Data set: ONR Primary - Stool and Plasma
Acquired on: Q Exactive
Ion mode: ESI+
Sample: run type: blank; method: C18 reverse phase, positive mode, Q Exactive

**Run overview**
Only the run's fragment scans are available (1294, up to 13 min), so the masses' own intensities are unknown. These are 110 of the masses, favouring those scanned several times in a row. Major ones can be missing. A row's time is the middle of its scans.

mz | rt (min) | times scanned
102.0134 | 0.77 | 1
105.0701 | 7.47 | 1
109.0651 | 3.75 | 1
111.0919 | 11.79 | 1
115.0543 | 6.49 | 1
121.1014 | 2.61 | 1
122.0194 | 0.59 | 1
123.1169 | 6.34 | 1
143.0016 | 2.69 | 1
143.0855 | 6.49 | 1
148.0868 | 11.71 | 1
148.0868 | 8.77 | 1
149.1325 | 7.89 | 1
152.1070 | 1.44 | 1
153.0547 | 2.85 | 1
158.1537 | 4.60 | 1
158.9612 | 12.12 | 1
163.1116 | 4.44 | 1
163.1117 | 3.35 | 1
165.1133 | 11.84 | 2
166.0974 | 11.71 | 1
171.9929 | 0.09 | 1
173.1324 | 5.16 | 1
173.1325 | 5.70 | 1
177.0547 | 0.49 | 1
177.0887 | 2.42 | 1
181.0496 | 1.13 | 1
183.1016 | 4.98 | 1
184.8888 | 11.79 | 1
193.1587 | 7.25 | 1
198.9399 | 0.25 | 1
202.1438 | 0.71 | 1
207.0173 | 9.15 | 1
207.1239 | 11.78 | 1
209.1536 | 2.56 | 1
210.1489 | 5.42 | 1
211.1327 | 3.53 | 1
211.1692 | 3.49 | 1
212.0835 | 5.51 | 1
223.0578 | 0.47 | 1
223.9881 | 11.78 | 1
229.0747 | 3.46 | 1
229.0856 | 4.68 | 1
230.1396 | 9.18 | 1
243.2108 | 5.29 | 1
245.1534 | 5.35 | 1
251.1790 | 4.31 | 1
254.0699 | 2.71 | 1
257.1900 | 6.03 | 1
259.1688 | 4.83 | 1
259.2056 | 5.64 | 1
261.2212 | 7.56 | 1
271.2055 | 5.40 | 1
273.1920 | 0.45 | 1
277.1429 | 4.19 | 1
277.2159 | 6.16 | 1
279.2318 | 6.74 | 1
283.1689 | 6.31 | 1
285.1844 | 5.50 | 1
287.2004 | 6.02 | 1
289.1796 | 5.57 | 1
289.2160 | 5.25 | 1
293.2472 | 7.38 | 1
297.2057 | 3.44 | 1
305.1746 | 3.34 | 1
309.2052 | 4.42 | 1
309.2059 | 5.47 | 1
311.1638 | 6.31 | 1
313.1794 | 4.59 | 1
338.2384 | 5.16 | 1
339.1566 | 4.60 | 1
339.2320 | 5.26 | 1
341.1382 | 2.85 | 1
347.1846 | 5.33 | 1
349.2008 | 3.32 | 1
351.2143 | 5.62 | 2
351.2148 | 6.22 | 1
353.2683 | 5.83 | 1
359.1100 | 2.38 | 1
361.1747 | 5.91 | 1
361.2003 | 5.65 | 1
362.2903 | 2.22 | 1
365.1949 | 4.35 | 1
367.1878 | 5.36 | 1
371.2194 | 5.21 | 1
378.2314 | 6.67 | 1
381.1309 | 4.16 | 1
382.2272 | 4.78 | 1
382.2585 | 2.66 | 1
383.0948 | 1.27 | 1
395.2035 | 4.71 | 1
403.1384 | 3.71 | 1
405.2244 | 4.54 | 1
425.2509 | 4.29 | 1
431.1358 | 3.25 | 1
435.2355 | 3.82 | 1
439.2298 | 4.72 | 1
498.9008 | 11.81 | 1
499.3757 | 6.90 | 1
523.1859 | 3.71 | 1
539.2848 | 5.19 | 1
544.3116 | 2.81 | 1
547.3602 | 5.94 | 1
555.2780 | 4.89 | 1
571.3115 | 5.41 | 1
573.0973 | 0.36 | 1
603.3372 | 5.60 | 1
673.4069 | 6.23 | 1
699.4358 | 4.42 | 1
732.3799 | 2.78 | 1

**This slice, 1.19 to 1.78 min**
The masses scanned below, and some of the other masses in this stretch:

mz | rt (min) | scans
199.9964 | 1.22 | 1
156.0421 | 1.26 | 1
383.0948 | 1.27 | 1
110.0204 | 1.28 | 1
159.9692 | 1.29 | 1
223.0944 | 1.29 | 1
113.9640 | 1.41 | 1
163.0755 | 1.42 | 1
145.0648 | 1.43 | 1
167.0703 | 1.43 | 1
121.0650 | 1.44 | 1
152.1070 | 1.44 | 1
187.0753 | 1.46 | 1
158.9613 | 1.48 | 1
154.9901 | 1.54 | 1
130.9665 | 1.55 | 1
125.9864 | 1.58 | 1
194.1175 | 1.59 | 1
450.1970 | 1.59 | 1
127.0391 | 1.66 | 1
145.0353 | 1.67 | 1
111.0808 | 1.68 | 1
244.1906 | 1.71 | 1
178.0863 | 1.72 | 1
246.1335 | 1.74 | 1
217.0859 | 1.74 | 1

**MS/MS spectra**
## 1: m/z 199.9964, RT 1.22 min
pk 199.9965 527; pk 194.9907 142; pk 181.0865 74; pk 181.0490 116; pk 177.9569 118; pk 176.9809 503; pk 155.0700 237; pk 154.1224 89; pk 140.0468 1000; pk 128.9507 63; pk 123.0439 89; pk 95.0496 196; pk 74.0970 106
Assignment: Likely inorganic or metal-containing ion. A better scan would help confirm this.

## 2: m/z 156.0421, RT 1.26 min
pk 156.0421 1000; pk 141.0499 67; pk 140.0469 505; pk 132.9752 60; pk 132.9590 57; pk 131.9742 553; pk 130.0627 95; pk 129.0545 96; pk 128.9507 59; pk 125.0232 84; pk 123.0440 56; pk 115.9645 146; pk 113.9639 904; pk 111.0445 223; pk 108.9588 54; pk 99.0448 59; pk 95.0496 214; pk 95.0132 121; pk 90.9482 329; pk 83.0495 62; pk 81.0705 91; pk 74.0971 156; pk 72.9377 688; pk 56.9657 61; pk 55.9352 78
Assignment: Tentative composition C8H7NNaO+. Another ion of the same compound would help confirm this. Much of the strong signal is not assigned to this ion.

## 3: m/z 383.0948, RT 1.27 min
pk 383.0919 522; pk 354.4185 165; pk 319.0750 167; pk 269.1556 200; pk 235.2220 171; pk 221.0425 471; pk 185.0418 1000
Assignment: Tentative composition C15H20NaO10+.
Structure candidates for C15H20O10 [M+Na]+, most likely first:
- COc1cc(C(=O)O)cc(CO)c1OC1OC(CO)C(O)C(O)C1O 0.11
- Benzoic acid + 1O, 2MeO, O-Hex, COc1cc(C(=O)OC2OC(CO)C(O)C(O)C2O)cc(OC)c1O 0.08
- Glucosyringic acid, COc1cc(C(=O)O)cc(OC)c1OC1OC(CO)C(O)C(O)C1O 0.07
- COc1cc(C(=O)OC2OC(CO)C(O)C(O)C2O)cc(O)c1OC 0.04
- COc1cc(OC)c(OC2OC(CO)C(O)C(O)C2O)c(C(=O)O)c1 0.03
- none of these 0.67
Assigned peaks:
- m/z 383.0919 C15H20NaO10+ (precursor)
- m/z 221.0425 C9H10NaO5+ loss of C6H10O5
- m/z 185.0418 C6H10NaO5+ loss of C9H10O5

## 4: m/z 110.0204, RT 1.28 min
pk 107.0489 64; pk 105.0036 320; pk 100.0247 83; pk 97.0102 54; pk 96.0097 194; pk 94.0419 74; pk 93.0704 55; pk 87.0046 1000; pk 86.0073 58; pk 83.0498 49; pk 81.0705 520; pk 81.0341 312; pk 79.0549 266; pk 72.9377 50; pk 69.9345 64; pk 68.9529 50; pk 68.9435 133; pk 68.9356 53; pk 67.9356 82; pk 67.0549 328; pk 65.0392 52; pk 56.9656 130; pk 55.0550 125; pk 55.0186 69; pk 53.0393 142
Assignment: Likely inorganic or metal-containing ion. A better scan would help confirm this.

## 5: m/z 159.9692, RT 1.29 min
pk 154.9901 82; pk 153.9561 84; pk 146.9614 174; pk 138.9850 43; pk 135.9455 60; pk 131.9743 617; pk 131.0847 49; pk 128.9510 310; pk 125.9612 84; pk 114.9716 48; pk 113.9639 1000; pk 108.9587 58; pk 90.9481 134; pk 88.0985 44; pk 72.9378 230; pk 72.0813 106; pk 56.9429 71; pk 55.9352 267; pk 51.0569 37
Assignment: Likely inorganic or metal-containing ion.

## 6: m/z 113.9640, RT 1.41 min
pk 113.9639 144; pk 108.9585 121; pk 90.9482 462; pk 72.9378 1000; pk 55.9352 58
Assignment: Probably not a sample metabolite as such: iron adduct ion, FeC2H4NO+.

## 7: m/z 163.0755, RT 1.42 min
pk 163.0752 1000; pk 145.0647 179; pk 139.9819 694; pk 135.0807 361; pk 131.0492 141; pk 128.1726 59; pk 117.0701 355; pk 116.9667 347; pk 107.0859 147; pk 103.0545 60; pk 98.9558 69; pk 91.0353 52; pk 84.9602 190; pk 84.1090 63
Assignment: The ion is C10H11O2+.

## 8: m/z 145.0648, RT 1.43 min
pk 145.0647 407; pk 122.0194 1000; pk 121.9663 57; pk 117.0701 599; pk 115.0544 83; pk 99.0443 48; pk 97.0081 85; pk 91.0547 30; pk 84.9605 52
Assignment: The ion is C10H9O+. Another ion of the same compound would help confirm this.

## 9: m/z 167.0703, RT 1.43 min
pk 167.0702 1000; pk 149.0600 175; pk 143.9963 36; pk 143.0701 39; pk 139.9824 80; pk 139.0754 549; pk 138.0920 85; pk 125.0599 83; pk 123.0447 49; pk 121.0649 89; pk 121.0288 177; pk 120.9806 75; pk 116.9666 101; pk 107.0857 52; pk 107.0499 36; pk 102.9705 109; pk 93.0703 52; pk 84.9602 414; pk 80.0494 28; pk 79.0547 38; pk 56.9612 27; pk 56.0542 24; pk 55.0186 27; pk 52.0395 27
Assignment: Ion C9H11O3+, likely [M+H]+ of C9H10O3; structure open.
Assigned peaks:
- m/z 167.0702 C9H11O3+ (precursor)
- m/z 149.0600 C9H9O2+ loss of H2O
- m/z 139.0754 C8H11O2+ loss of CO
- m/z 125.0599 C7H9O2+ loss of C2H2O
- m/z 123.0447 C7H7O2+ loss of C2H4O
- m/z 121.0649 C8H9O+ loss of CH2O2
- m/z 121.0288 C7H5O2+ loss of C2H6O
- m/z 107.0499 C7H7O+ loss of C2H4O2
- m/z 93.0703 C7H9+ loss of C2H2O3
- m/z 79.0547 C6H7+ loss of C3H4O3
- m/z 55.0186 C3H3O+ loss of C6H8O2

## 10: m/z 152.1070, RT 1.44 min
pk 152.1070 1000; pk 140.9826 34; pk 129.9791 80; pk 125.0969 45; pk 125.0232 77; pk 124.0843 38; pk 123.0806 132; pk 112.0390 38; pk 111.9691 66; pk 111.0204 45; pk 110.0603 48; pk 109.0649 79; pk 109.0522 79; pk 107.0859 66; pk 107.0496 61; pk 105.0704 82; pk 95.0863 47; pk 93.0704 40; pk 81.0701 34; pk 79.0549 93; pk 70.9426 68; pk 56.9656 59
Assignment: The ion is C9H14NO+.
Assigned peaks:
- m/z 152.1070 C9H14NO+ (precursor)
- m/z 125.0969 C8H13O+ loss of HCN
- m/z 123.0806 C8H11O+ loss of CH3N
- m/z 110.0603 C6H8NO+ loss of C3H6
- m/z 109.0649 C7H9O+ loss of C2H5N
- m/z 109.0522 C6H7NO+•
- m/z 107.0859 C8H11+ loss of CH3NO
- m/z 107.0496 C7H7O+ loss of C2H7N
- m/z 105.0704 C8H9+ loss of CH5NO
- m/z 95.0863 C7H11+ loss of C2H3NO
- m/z 93.0704 C7H9+ loss of C2H5NO
- m/z 81.0701 C6H9+ loss of C3H5NO
- m/z 79.0549 C6H7+ loss of C3H7NO

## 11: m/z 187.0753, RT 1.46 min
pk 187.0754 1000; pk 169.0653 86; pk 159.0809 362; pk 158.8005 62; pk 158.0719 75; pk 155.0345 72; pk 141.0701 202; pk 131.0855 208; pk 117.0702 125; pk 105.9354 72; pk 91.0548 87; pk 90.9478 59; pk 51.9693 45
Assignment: The ion is C12H11O2+.
Assigned peaks:
- m/z 187.0754 C12H11O2+ (precursor)
- m/z 169.0653 C12H9O+ loss of H2O
- m/z 159.0809 C11H11O+ loss of CO
- m/z 158.0719 C11H10O+•
- m/z 141.0701 C11H9+ loss of CH2O2
- m/z 131.0855 C10H11+ loss of C2O2
- m/z 117.0702 C9H9+ loss of C3H2O2
- m/z 91.0548 C7H7+ loss of C5H4O2

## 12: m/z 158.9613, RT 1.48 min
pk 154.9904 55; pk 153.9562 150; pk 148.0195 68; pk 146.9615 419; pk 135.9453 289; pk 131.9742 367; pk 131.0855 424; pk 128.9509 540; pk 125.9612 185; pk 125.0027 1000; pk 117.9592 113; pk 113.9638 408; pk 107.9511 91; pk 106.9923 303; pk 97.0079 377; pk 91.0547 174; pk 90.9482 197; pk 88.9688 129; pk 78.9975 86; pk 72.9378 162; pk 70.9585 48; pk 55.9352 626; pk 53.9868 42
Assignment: Likely salt cluster ion.

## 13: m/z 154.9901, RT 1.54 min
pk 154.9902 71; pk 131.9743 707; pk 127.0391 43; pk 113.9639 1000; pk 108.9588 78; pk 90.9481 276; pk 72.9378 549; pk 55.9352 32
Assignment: Likely inorganic or metal-containing ion.

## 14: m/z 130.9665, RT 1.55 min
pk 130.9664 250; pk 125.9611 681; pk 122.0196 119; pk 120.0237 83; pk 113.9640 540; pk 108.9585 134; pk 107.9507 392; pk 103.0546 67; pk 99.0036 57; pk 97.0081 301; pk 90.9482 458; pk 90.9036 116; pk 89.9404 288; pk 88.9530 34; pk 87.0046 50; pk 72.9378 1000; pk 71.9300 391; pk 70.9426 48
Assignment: Likely inorganic or metal-containing ion.

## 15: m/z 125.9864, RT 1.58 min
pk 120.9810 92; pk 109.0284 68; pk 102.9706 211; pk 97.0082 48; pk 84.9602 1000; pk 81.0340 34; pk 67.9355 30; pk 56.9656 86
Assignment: Probably not a sample metabolite as such: calcium adduct ion, CaC3H4NO2+.

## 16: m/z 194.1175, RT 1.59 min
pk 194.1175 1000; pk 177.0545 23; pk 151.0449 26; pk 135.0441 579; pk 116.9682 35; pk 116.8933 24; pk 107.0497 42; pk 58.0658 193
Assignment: [M]+ of C11H16NO2; best candidate, uncertain: (4-carboxyphenyl)methyl-trimethylazanium, C[N+](C)(C)Cc1ccc(C(=O)O)cc1.
Structure candidates for C11H16NO2 [M]+, most likely first:
- (4-carboxyphenyl)methyl-trimethylazanium, C[N+](C)(C)Cc1ccc(C(=O)O)cc1 0.57
- (3-carboxyphenyl)methyl-trimethylazanium, C[N+](C)(C)Cc1cccc(C(=O)O)c1 0.06
- none of these 0.37
Assigned peaks:
- m/z 194.1175 C11H16NO2+ (precursor)
- m/z 135.0441 C8H7O2+ loss of C3H9N
- m/z 107.0497 C7H7O+ loss of C4H9NO
- m/z 58.0658 C3H8N+ loss of C8H8O2

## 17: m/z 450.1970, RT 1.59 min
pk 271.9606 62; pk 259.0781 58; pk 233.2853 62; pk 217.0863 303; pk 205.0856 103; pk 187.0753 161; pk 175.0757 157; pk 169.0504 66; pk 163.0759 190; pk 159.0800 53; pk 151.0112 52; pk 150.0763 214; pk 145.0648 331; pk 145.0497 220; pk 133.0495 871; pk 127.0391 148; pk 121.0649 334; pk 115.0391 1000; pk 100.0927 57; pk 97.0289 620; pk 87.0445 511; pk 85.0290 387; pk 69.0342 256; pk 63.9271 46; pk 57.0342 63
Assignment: The ion is C19H32NO11+. Class: Phenols.
Assigned peaks:
- m/z 217.0863 C13H13O3+
- m/z 205.0856 C12H13O3+
- m/z 187.0753 C12H11O2+
- m/z 175.0757 C11H11O2+
- m/z 169.0504 C8H9O4+
- m/z 163.0759 C10H11O2+
- m/z 159.0800 C11H11O+
- m/z 150.0763 C5H12NO4+
- m/z 145.0648 C10H9O+
- m/z 145.0497 C6H9O4+
- m/z 133.0495 C5H9O4+
- m/z 127.0391 C6H7O3+
- m/z 121.0649 C8H9O+
- m/z 115.0391 C5H7O3+
- m/z 97.0289 C5H5O2+
- m/z 87.0445 C4H7O2+
- m/z 85.0290 C4H5O2+
- m/z 69.0342 C4H5O+
- m/z 57.0342 C3H5O+

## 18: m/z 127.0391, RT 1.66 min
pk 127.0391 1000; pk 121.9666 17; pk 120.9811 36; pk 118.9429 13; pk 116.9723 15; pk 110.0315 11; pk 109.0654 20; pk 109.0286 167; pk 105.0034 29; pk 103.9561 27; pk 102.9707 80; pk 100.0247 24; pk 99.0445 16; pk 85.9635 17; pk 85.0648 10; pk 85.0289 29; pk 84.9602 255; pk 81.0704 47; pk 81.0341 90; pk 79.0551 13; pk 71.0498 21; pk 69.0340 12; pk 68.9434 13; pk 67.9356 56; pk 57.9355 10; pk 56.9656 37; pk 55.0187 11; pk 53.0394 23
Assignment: The ion is C6H7O3+.

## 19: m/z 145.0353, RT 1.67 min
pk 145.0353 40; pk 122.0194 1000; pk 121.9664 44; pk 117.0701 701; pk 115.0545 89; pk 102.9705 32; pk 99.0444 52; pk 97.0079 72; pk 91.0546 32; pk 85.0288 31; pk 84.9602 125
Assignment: Unassigned.

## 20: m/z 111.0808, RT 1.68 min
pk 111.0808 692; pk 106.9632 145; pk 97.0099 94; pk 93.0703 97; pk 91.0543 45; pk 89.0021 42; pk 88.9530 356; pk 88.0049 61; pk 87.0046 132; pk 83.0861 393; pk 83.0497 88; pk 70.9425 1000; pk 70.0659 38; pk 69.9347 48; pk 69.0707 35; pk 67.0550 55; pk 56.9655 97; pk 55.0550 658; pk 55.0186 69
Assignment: The ion is C7H11O+.

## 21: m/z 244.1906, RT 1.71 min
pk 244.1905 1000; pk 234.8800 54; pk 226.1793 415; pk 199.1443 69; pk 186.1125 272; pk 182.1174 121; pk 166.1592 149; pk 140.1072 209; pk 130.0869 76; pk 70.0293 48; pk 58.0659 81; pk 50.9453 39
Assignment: The ion is C13H26NO3+.
Structure candidates for C13H25NO3 [M+H]+, most likely first:
- CCCCCC(O)C=CCNCCCC(=O)O 0.08
- CC(C)=CCCC(C)CNC(C(=O)O)C(C)O 0.03
- none of these 0.89
Assigned peaks:
- m/z 244.1905 C13H26NO3+ (precursor)
- m/z 186.1125 C9H16NO3+ loss of C4H10
- m/z 182.1174 C10H16NO2+
- m/z 166.1592 C11H20N+ loss of C2H6O3
- m/z 140.1072 C8H14NO+ loss of C5H12O2
- m/z 130.0869 C6H12NO2+ loss of C7H14O
- m/z 70.0293 C3H4NO+ loss of C10H22O2
- m/z 58.0659 C3H8N+ loss of C10H18O3

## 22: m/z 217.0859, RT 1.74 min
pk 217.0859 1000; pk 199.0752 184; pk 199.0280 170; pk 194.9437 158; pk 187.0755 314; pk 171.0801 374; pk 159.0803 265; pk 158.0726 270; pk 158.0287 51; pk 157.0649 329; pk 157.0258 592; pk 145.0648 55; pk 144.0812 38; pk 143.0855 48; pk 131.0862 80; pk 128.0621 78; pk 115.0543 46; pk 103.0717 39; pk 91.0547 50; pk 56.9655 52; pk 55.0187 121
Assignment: The ion is C13H13O3+.
Assigned peaks:
- m/z 217.0859 C13H13O3+ (precursor)
- m/z 199.0752 C13H11O2+ loss of H2O
- m/z 187.0755 C12H11O2+ loss of CH2O
- m/z 171.0801 C12H11O+ loss of CH2O2
- m/z 159.0803 C11H11O+ loss of C2H2O2
- m/z 158.0726 C11H10O+•
- m/z 157.0649 C11H9O+ loss of C2H4O2
- m/z 145.0648 C10H9O+ loss of C3H4O2
- m/z 143.0855 C11H11+ loss of C2H2O3
- m/z 131.0862 C10H11+ loss of C3H2O3
- m/z 128.0621 C10H8+•
- m/z 115.0543 C9H7+ loss of C4H6O3
- m/z 91.0547 C7H7+ loss of C6H6O3
- m/z 55.0187 C3H3O+ loss of C10H10O2

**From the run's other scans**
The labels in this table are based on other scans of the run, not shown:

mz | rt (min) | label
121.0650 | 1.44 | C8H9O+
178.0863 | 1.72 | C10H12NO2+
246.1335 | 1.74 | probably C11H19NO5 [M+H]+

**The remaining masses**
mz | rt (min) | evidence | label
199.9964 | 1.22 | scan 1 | probably an inorganic or metal-containing ion
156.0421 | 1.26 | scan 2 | tentatively C8H7NNaO+ (the spectrum may be mixed)
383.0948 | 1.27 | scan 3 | tentatively C15H20NaO10+
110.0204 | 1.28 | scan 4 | probably an inorganic or metal-containing ion
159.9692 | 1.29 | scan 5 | probably an inorganic or metal-containing ion
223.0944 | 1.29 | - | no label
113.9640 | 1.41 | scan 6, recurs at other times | probably an iron adduct ion (perhaps background, or a peak's tail)
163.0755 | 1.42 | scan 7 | probably C10H11O2+
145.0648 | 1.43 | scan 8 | probably C10H9O+
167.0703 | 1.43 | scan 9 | probably C9H10O3 [M+H]+
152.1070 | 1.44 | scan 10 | C9H14NO+
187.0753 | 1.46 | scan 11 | C12H11O2+
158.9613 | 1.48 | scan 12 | probably a salt cluster ion
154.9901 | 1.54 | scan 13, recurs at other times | probably an inorganic or metal-containing ion (perhaps background, or a peak's tail)
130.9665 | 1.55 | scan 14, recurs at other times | probably an inorganic or metal-containing ion (perhaps background, or a peak's tail)
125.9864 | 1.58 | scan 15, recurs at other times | probably a calcium adduct ion (perhaps background, or a peak's tail)
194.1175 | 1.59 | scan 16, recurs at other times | tentatively (4-carboxyphenyl)methyl-trimethylazanium, C11H16NO2 [M]+, usually a lab contaminant (perhaps background, or a peak's tail)
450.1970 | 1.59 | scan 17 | C19H32NO11+
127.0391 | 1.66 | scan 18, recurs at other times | probably C6H7O3+ (perhaps background, or a peak's tail)
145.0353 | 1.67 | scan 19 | no label
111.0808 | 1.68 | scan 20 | probably C7H11O+
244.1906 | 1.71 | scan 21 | C13H26NO3+
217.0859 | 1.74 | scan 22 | C13H13O3+